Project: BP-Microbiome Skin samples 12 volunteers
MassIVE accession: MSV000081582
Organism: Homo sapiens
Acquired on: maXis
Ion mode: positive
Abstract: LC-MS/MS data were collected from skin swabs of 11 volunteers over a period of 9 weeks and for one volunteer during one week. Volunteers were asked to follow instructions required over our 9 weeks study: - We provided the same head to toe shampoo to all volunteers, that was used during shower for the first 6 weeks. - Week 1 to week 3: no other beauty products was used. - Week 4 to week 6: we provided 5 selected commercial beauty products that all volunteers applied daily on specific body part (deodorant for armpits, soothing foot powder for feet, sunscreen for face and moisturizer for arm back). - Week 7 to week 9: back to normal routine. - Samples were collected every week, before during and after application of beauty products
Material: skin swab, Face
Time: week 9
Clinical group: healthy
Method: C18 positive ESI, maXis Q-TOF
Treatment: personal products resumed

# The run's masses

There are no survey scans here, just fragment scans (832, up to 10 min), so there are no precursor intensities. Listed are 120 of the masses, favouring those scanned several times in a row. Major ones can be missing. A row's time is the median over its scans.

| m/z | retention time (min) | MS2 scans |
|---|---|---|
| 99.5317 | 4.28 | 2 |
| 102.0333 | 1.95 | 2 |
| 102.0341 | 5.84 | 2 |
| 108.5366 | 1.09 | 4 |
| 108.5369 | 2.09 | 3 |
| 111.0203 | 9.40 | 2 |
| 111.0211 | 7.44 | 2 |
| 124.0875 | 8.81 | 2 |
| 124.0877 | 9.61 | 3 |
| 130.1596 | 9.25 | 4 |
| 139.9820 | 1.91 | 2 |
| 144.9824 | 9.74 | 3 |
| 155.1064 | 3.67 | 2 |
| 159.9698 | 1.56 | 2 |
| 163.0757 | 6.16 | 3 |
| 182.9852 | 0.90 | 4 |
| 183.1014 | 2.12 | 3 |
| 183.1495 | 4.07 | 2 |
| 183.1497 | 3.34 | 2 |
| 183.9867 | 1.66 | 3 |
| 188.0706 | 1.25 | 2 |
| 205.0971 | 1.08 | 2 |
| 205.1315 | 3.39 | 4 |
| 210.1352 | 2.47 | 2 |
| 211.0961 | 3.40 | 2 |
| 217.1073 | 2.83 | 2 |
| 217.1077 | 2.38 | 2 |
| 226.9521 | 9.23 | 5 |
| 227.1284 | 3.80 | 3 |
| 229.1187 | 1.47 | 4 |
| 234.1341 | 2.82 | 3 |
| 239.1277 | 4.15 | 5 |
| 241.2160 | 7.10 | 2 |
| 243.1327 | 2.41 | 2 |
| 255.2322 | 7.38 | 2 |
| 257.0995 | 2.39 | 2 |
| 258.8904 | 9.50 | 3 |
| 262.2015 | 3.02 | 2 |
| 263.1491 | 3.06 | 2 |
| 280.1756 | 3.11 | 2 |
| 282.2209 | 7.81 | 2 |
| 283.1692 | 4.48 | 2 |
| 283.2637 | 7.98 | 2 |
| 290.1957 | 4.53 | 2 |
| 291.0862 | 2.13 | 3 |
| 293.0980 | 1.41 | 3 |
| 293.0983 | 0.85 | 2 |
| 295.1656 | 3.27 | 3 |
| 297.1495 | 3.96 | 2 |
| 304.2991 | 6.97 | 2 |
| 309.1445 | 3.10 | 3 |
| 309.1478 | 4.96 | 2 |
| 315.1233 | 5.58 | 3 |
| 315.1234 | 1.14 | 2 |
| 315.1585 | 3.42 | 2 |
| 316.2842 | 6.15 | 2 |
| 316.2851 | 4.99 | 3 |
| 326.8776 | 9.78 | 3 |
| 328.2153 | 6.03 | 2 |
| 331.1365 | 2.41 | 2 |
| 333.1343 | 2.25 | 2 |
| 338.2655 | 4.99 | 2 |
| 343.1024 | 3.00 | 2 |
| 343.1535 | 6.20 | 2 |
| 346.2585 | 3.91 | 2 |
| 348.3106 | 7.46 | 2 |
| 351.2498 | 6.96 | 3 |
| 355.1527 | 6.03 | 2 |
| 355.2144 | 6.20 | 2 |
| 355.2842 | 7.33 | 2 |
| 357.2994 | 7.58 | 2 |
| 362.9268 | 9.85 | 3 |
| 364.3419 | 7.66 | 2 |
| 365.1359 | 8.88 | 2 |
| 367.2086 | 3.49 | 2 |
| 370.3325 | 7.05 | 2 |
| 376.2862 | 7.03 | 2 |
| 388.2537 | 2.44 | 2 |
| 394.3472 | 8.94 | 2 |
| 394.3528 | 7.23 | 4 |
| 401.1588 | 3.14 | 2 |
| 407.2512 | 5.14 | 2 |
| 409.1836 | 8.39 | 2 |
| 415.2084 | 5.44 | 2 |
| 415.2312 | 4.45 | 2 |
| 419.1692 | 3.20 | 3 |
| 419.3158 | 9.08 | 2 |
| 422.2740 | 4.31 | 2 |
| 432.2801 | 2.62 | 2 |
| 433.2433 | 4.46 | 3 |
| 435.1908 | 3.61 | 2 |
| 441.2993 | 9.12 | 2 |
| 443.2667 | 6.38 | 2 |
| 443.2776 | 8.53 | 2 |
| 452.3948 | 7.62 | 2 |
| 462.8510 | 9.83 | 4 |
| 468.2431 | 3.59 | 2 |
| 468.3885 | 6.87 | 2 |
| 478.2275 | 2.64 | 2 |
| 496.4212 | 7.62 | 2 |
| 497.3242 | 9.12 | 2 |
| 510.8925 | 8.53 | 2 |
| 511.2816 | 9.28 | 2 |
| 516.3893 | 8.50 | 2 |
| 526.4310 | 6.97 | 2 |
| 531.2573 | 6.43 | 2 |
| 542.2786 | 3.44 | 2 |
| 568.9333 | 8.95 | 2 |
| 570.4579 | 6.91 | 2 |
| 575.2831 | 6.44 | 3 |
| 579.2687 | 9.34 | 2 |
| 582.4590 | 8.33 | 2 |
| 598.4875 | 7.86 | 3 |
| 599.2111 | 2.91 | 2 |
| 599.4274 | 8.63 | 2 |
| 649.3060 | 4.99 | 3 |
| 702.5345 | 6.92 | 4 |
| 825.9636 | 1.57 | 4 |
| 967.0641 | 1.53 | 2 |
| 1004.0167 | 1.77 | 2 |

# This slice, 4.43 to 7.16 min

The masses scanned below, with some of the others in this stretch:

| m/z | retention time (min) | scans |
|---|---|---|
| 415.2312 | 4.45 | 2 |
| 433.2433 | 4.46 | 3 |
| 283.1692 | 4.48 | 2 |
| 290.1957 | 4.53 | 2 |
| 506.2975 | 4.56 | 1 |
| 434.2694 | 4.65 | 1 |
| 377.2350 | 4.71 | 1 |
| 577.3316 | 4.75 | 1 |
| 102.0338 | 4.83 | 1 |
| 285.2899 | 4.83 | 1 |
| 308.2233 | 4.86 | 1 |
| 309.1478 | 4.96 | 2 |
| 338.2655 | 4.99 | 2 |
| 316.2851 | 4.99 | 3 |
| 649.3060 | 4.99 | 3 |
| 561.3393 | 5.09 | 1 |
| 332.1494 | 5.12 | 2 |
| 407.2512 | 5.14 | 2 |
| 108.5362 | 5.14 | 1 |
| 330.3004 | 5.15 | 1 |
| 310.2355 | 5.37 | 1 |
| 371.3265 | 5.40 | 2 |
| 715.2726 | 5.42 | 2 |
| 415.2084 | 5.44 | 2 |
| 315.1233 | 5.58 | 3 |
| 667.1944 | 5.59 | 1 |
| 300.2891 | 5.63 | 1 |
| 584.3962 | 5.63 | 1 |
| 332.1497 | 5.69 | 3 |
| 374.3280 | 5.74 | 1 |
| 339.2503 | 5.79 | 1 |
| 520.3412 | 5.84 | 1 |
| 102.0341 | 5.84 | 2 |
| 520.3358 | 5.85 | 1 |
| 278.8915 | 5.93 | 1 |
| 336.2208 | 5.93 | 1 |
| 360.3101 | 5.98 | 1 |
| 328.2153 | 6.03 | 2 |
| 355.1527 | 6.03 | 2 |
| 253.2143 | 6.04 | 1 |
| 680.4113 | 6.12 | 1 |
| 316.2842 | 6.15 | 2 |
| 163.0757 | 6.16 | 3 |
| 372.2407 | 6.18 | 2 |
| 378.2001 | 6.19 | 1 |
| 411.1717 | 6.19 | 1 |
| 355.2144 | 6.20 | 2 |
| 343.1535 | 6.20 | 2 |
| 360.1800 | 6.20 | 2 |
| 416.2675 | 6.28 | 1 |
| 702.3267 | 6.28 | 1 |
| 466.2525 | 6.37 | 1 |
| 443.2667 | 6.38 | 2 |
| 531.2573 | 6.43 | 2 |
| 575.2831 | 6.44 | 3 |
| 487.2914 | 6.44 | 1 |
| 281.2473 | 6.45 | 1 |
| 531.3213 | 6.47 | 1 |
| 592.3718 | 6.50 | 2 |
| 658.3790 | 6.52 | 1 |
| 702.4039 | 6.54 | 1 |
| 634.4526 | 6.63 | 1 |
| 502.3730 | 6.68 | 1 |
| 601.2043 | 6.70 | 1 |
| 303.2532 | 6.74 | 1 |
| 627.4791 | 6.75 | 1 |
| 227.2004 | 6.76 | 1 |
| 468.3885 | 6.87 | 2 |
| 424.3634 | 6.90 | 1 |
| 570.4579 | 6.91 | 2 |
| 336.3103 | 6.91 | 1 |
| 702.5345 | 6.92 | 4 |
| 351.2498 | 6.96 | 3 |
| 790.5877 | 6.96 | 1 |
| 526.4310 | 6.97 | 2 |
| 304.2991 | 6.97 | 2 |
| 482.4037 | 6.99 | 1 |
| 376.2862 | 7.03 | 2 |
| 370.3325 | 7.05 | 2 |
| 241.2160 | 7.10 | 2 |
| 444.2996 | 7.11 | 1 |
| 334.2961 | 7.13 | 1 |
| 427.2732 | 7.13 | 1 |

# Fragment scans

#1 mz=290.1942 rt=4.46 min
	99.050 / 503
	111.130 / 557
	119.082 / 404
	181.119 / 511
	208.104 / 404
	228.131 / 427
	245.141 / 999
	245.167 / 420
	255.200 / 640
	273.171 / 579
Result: Best ion formula, uncertain: C14H28NO5+. This scan alone may not settle the call. Some main peaks are unassigned, so the spectrum may be mixed.

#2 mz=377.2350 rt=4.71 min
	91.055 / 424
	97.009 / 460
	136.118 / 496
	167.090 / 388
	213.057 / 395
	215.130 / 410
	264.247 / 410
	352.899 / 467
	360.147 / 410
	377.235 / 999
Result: Small ions: 91.055 C7H7+. Possible markers: 91.055 (benzyl or tropylium).

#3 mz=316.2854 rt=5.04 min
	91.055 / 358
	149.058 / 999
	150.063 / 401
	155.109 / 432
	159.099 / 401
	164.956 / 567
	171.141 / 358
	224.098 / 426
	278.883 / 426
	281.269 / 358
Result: Best ion formula, uncertain: C18H38NO3+. Some main peaks are unassigned, so the spectrum may be mixed.

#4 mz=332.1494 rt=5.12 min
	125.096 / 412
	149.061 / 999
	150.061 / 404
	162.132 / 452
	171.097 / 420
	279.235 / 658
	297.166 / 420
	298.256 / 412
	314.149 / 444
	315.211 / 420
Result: Best ion formula, uncertain: C18H22NO5+. This scan alone may not settle the call. Some main peaks are unassigned, so the spectrum may be mixed.

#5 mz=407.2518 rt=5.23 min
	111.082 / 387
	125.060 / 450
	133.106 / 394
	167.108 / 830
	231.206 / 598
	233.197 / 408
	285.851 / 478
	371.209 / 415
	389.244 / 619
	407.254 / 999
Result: Candidate ion formulas, none certain: C22H35N2O5+, score 0.24. Small ions: 111.082 C7H11O+.

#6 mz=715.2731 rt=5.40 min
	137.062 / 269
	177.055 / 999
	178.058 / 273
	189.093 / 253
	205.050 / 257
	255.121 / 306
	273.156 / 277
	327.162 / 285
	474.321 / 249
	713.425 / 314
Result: Composition C40H43O12+; not identified further. This scan alone may not settle the call. Some main peaks are unassigned, so the spectrum may be mixed.

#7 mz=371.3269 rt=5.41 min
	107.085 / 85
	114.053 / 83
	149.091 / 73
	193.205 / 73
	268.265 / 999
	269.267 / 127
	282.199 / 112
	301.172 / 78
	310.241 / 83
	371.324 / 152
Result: Best ion formula, uncertain: C21H43N2O3+. This scan alone may not settle the call. Estimated probability 0.82.
Peak formulas, by exact mass:
- 371.324: C21H43N2O3+ precursor
- 268.265: C17H34NO+
- 149.091: C5H13N2O3+
- 114.053: C5H8NO2+
- 107.085: C8H11+

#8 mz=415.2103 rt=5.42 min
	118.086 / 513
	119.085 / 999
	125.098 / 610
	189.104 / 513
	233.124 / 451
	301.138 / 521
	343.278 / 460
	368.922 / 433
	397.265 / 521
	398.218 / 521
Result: Best ion formula, uncertain: C24H31O6+. This scan alone may not settle the call. Some main peaks are unassigned, so the spectrum may be mixed.

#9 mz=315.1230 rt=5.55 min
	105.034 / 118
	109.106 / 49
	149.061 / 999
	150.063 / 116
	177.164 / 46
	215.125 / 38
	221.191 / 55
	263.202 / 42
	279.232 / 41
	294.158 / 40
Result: Likely Diethylene glycol dibenzoate, O=C(OCCOCCOC(=O)c1ccccc1)c1ccccc1 (C18H18O5, [M+H]+). This scan alone may not settle the call. Estimated probability 0.87.
Candidates for C18H18O5 [M+H]+, with the chance of each:
- Diethylene glycol dibenzoate, O=C(OCCOCCOC(=O)c1ccccc1)c1ccccc1: 0.87
- something else: 0.13
Peak formulas, by exact mass:
- 149.061: C9H9O2+ (piece *CCOC(=O)c1ccccc1)
- 105.034: C7H5O+ benzoyl

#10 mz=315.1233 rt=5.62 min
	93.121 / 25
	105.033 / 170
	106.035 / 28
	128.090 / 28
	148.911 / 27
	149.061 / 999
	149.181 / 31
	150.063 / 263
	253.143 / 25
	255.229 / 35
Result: Likely Diethylene glycol dibenzoate, O=C(OCCOCCOC(=O)c1ccccc1)c1ccccc1 (C18H18O5, [M+H]+). This scan alone may not settle the call. Estimated probability 0.87.
Candidates for C18H18O5 [M+H]+, with the chance of each:
- Diethylene glycol dibenzoate, O=C(OCCOCCOC(=O)c1ccccc1)c1ccccc1: 0.87
- something else: 0.13
Peak formulas, by exact mass:
- 149.061: C9H9O2+ (piece *CCOC(=O)c1ccccc1)
- 105.033: C7H5O+ benzoyl

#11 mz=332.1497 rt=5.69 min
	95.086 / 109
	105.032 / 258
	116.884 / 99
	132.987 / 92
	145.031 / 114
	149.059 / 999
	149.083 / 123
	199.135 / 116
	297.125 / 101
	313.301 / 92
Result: Best ion formula, uncertain: C18H22NO5+. Estimated probability 0.80.
Peak formulas, by exact mass:
- 149.059: C9H9O2+
- 105.032: C7H5O+
- 95.086: C7H11+

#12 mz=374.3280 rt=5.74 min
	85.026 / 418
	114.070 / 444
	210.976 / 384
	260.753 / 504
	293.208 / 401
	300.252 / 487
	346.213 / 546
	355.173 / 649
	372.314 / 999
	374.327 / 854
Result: Best ion formula, uncertain: C21H44NO4+. This scan alone may not settle the call. Some main peaks are unassigned, so the spectrum may be mixed.

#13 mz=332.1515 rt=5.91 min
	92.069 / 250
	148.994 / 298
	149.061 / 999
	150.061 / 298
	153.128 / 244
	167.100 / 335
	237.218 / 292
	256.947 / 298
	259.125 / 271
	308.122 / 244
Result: Best ion formula, uncertain: C18H22NO5+. This scan alone may not settle the call. Some main peaks are unassigned, so the spectrum may be mixed.

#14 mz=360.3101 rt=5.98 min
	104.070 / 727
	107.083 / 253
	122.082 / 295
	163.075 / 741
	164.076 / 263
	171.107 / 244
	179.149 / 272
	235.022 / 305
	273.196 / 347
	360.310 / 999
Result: Best ion formula, uncertain: C20H42NO4+.

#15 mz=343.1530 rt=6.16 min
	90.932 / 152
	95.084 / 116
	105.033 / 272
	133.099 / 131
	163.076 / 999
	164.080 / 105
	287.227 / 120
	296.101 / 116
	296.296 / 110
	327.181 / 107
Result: Tentatively Di(propylene glycol) dibenzoate, CC(COCC(C)OC(=O)c1ccccc1)OC(=O)c1ccccc1 (C20H22O5, [M+H]+). Estimated probability 0.60.
Candidates for C20H22O5 [M+H]+, with the chance of each:
- Di(propylene glycol) dibenzoate, CC(COCC(C)OC(=O)c1ccccc1)OC(=O)c1ccccc1: 0.60
- 2-(2-benzoyloxypropoxy)propyl benzoate, CC(COC(=O)c1ccccc1)OCC(C)OC(=O)c1ccccc1: 0.06
- 3-(3-benzoyloxypropoxy)propyl benzoate, O=C(OCCCOCCCOC(=O)c1ccccc1)c1ccccc1: 0.06
- something else: 0.28
Peak formulas, by exact mass:
- 163.076: C10H11O2+
- 105.033: C7H5O+
- 95.084: C7H11+

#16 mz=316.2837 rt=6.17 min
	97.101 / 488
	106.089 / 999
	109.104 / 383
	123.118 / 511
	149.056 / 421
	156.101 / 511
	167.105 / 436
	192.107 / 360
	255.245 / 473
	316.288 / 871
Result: Small ions: 97.101 C7H13+.

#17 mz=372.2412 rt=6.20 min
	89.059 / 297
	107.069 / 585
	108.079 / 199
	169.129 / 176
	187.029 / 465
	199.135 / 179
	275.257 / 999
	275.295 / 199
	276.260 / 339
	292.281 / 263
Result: Composition C16H38NO6S+; not identified further. This scan alone may not settle the call.

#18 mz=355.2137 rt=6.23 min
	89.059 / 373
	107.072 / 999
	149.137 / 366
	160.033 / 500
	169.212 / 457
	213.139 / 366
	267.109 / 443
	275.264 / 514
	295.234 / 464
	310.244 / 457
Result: Best ion formula, uncertain: C16H35O6S+. This scan alone may not settle the call. Some main peaks are unassigned, so the spectrum may be mixed.

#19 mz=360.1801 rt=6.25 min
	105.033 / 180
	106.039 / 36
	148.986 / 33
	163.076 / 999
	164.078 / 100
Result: Comes out with scan 15, and the two masses fit one molecule, C20H22O5, as [M+H]+ there and [M+NH4]+ here. Likely Di(propylene glycol) dibenzoate, CC(COCC(C)OC(=O)c1ccccc1)OC(=O)c1ccccc1 or a close isomer (C20H22O5, [M+NH4]+). Estimated probability 0.79. Class: Benzene and substituted derivatives. This scan alone may not settle the call.
Candidates for C20H22O5 [M+NH4]+, with the chance of each:
- Di(propylene glycol) dibenzoate, CC(COCC(C)OC(=O)c1ccccc1)OC(=O)c1ccccc1: 0.46
- 2-(2-benzoyloxypropoxy)propyl benzoate, CC(COC(=O)c1ccccc1)OCC(C)OC(=O)c1ccccc1: 0.19
- 2-(1-benzoyloxypropan-2-yloxy)propyl benzoate, CC(COC(=O)c1ccccc1)OC(C)COC(=O)c1ccccc1: 0.09
- 3-(3-benzoyloxypropoxy)propyl benzoate, O=C(OCCCOCCCOC(=O)c1ccccc1)c1ccccc1: 0.08
- something else: 0.18
Peak formulas, by exact mass:
- 163.076: C10H11O2+
- 105.033: C7H5O+

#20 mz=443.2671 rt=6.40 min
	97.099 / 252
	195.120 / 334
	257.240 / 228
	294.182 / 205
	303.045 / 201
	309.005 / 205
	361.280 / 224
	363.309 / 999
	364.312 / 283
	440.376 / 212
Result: Precursor loses SO3 to 363.309.

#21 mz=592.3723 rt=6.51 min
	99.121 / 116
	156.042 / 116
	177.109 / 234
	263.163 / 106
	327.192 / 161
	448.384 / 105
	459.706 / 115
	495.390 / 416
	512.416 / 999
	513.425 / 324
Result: Best ion formula, uncertain: C26H58NO11S+. This scan alone may not settle the call.

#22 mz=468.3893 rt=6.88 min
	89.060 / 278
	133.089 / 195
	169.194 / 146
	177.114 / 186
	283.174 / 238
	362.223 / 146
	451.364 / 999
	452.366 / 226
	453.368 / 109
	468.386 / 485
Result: Best ion formula, uncertain: C24H54NO7+. Estimated probability 0.58.
Candidates for C24H50O7 [M+NH4]+, with the chance of each:
- Hexaethylene glycol monododecyl ether, CCCCCCCCCCCCOCCOCCOCCOCCOCCOCCO: 0.48
- something else: 0.52
Peak formulas, by exact mass:
- 468.386: C24H54NO7+ precursor
- 451.364: C24H51O7+
- 283.174: C12H27O7+
- 169.194: C12H25+

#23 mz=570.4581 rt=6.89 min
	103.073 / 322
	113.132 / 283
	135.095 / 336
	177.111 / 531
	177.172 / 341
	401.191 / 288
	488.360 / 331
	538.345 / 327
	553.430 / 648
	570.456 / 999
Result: Precursor loses NH3 to 553.430. Small ions: 113.132 C8H17+.

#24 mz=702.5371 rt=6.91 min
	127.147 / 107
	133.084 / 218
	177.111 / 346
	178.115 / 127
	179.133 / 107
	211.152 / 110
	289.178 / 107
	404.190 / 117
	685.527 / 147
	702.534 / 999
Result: Best ion formula, uncertain: C35H76NO12+. This scan alone may not settle the call.

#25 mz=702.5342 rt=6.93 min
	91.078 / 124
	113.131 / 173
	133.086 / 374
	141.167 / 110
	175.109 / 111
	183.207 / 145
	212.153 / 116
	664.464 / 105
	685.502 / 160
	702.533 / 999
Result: Best ion formula, uncertain: C35H76NO12+. This scan alone may not settle the call.

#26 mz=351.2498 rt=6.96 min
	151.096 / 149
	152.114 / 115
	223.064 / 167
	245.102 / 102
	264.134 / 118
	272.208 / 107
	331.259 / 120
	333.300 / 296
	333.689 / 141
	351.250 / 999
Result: Composition C19H36NaO4+; not identified further. Another ion of the same compound would help confirm this.

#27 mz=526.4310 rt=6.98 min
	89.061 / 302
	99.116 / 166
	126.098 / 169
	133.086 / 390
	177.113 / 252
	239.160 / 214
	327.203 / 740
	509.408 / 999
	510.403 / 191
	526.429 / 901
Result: Best ion formula, uncertain: C27H60NO8+. This scan alone may not settle the call.

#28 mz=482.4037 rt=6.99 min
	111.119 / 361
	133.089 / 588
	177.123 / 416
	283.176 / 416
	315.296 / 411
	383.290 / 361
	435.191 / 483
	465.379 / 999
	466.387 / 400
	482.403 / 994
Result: Composition C25H56NO7+; not identified further. This scan alone may not settle the call. Some main peaks are unassigned, so the spectrum may be mixed.

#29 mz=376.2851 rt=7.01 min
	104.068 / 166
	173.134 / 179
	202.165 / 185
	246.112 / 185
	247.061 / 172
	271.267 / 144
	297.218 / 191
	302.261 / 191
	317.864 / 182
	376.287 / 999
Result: Best ion formula, uncertain: C23H38NO3+.

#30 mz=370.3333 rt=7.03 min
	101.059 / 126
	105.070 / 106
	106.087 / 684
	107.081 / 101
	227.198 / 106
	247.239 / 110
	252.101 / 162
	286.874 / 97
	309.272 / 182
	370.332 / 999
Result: Best ion formula, uncertain: C22H44NO3+. Estimated probability 0.87.
Peak formulas, by exact mass:
- 370.332: C22H44NO3+ precursor
- 106.087: C4H12NO2+
- 105.070: C8H9+
- 101.059: C5H9O2+

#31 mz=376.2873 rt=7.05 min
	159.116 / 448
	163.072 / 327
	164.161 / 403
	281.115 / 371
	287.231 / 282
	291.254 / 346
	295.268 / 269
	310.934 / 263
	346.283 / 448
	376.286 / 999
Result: Best ion formula, uncertain: C23H38NO3+. This scan alone may not settle the call. Some main peaks are unassigned, so the spectrum may be mixed.

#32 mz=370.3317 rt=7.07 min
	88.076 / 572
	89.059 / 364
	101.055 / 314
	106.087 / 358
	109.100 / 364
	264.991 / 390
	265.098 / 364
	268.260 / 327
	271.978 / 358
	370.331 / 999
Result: Composition C22H44NO3+; not identified further.

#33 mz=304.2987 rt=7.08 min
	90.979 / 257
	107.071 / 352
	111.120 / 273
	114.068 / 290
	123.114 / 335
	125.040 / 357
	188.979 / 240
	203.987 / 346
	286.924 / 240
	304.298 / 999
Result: Best ion formula, uncertain: C21H38N+. This spectrum alone may not be enough to confirm it. Some main peaks are unassigned, so the spectrum may be mixed.

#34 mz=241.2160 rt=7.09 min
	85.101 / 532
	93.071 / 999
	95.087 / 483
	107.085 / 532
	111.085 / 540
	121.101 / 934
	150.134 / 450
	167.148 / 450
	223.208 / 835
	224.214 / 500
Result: C15H29O2+; most likely C15H28O2 as [M+H]+. No structure assigned. Estimated probability 0.87.
Peak formulas, by exact mass:
- 121.101: C9H13+
- 107.085: C8H11+
- 95.087: C7H11+
- 93.071: C7H9+
- 85.101: C6H13+

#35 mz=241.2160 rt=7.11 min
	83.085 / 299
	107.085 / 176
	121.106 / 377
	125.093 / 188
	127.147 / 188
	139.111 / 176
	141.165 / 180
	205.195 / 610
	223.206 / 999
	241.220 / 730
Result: Precursor loses H2O to 223.206, 2 H2O to 205.195. Small ions: 141.165 C10H21+, 127.147 C9H19+, 83.085 C6H11+.

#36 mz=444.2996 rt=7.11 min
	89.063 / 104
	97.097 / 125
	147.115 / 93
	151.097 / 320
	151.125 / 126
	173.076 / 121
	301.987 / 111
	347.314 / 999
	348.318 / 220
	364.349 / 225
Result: Likely 2-[2-(2-tetradecoxyethoxy)ethoxy]ethyl hydrogen sulfate, CCCCCCCCCCCCCCOCCOCCOCCOS(=O)(=O)O or a close isomer (C20H42O7S, [M+NH4]+). Estimated probability 0.71.
Peak formulas, by exact mass:
- 347.314: C20H43O4+
- 151.097: C6H15O4+

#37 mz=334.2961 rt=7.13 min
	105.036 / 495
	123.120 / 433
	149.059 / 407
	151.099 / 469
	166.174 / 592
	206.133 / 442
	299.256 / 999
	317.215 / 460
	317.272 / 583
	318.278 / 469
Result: A weak lead: MG 15:0, C18H36O4, [M+NH4]+. Some main peaks are unassigned, so the spectrum may be mixed.

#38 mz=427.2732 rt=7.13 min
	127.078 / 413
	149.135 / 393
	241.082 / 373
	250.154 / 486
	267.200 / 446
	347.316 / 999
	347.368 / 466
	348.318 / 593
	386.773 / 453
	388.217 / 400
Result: Comes out with scan 36, and together they fit one molecule, C20H42O7S, as [M+NH4]+ there and [M+H]+ here. The ion is then C20H43O7S+.

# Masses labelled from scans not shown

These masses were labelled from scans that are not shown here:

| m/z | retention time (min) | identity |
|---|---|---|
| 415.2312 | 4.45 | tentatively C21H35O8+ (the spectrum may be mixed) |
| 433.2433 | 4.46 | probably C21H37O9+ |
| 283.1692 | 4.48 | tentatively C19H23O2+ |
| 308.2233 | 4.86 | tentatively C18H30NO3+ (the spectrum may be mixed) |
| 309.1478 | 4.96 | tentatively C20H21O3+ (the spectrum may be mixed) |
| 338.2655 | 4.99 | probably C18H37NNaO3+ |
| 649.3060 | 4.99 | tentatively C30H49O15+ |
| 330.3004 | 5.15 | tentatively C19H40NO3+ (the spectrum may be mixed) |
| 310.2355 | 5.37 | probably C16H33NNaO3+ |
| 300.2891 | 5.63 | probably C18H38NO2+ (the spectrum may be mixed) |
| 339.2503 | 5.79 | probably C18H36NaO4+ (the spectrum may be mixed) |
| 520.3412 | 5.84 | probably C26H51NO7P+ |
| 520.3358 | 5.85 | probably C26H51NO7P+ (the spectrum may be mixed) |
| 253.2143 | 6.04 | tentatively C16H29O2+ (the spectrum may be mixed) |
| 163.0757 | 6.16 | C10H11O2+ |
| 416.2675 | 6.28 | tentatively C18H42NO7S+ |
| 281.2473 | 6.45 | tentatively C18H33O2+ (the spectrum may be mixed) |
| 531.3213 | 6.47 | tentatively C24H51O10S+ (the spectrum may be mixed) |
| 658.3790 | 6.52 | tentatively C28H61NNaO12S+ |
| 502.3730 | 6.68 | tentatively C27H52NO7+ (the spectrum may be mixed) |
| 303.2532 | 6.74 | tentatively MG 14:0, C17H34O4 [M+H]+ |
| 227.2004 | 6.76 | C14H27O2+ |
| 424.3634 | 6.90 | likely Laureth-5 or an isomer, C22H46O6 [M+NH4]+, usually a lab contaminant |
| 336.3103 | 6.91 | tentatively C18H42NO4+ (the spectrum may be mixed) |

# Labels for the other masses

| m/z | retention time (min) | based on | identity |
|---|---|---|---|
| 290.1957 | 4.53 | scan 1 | tentatively C14H28NO5+ (the spectrum may be mixed) |
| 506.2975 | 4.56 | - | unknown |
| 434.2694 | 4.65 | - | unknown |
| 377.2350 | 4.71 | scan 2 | unknown |
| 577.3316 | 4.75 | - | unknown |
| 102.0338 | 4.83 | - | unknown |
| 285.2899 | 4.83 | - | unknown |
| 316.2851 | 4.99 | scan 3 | tentatively C18H38NO3+ (the spectrum may be mixed) |
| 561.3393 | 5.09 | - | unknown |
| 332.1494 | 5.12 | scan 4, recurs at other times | tentatively C18H22NO5+ (the spectrum may be mixed) (perhaps background, or a peak's tail) |
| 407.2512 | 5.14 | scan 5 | unknown |
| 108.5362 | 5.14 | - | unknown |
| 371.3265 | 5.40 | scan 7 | tentatively C21H43N2O3+ |
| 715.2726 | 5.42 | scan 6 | probably C40H43O12+ (the spectrum may be mixed) |
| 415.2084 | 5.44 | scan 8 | tentatively C24H31O6+ (the spectrum may be mixed) |
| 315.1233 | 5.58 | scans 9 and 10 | likely Diethylene glycol dibenzoate, C18H18O5 [M+H]+, usually a lab contaminant |
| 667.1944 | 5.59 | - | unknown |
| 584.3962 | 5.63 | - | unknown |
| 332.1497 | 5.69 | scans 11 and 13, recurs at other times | tentatively C18H22NO5+ (perhaps background, or a peak's tail) |
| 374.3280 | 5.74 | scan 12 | tentatively C21H44NO4+ (the spectrum may be mixed) |
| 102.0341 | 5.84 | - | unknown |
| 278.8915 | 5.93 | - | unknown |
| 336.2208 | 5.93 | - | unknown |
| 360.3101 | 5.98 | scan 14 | tentatively C20H42NO4+ |
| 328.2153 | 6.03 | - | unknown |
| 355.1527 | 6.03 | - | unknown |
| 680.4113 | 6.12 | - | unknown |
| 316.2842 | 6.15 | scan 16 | unknown |
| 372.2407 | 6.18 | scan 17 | probably C16H38NO6S+ |
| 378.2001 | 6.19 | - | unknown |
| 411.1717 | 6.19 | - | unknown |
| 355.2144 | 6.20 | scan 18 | tentatively C16H35O6S+ (the spectrum may be mixed) |
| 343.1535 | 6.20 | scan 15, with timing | probably [M+H]+ of the molecule that gives 360.1800 (likely Di(propylene glycol) dibenzoate or an isomer), usually a lab contaminant |
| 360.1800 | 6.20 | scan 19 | likely Di(propylene glycol) dibenzoate or an isomer, C20H22O5 [M+NH4]+, usually a lab contaminant |
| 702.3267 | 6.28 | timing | probably [2M+NH4]+ of the molecule that gives 360.1800 (likely Di(propylene glycol) dibenzoate or an isomer), usually a lab contaminant |
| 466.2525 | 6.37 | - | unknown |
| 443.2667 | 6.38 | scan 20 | unknown |
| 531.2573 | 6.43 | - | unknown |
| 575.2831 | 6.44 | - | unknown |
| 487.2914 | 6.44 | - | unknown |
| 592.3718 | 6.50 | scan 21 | tentatively C26H58NO11S+ |
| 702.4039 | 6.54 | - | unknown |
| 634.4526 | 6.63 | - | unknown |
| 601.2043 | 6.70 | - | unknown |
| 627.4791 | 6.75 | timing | probably [2M+Na]+ of the molecule that gives 303.2532 (tentatively MG 14:0) |
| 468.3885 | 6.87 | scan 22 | tentatively C24H54NO7+, in a PEG-type series, so probably a contaminant |
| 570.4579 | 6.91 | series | probably a PEG-type polymer or detergent, in a series with steps of C2H4O |
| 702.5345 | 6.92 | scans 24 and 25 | tentatively C35H76NO12+ |
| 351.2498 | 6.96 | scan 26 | probably C19H36NaO4+ |
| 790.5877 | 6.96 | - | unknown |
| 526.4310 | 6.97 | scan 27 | tentatively C27H60NO8+, in a PEG-type series, so probably a contaminant |
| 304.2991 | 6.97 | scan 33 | tentatively C21H38N+ (the spectrum may be mixed) |
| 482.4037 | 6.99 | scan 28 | probably C25H56NO7+ (the spectrum may be mixed), in a PEG-type series, so probably a contaminant |
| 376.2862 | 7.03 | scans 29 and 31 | tentatively C23H38NO3+ |
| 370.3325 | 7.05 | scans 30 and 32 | tentatively C22H44NO3+ |
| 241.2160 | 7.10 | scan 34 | probably C15H28O2 [M+H]+ |
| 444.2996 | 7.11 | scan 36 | likely 2-[2-(2-tetradecoxyethoxy)ethoxy]ethyl hydrogen sulfate or an isomer, C20H42O7S [M+NH4]+, usually a lab contaminant |
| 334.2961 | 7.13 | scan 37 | tentatively MG 15:0, C18H36O4 [M+NH4]+ (the spectrum may be mixed) |
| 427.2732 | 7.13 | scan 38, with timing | probably [M+H]+ of the molecule that gives 444.2996 (C20H42O7S), usually a lab contaminant |

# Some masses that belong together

- At 6.20 min, 3 masses probably come from one molecule, likely Di(propylene glycol) dibenzoate or an isomer (C20H22O5), usually a lab contaminant: 360.1800 [M+NH4]+, 343.1535 [M+H]+ and 702.3267 [2M+NH4]+.
- At 6.74 min, 2 masses probably come from one molecule, tentatively MG 14:0 (C17H34O4): 303.2532 [M+H]+ and 627.4791 [2M+Na]+.
- At 7.11 min, 2 masses probably come from one molecule, likely 2-[2-(2-tetradecoxyethoxy)ethoxy]ethyl hydrogen sulfate or an isomer (C20H42O7S), usually a lab contaminant: 444.2996 [M+NH4]+ and 427.2732 [M+H]+.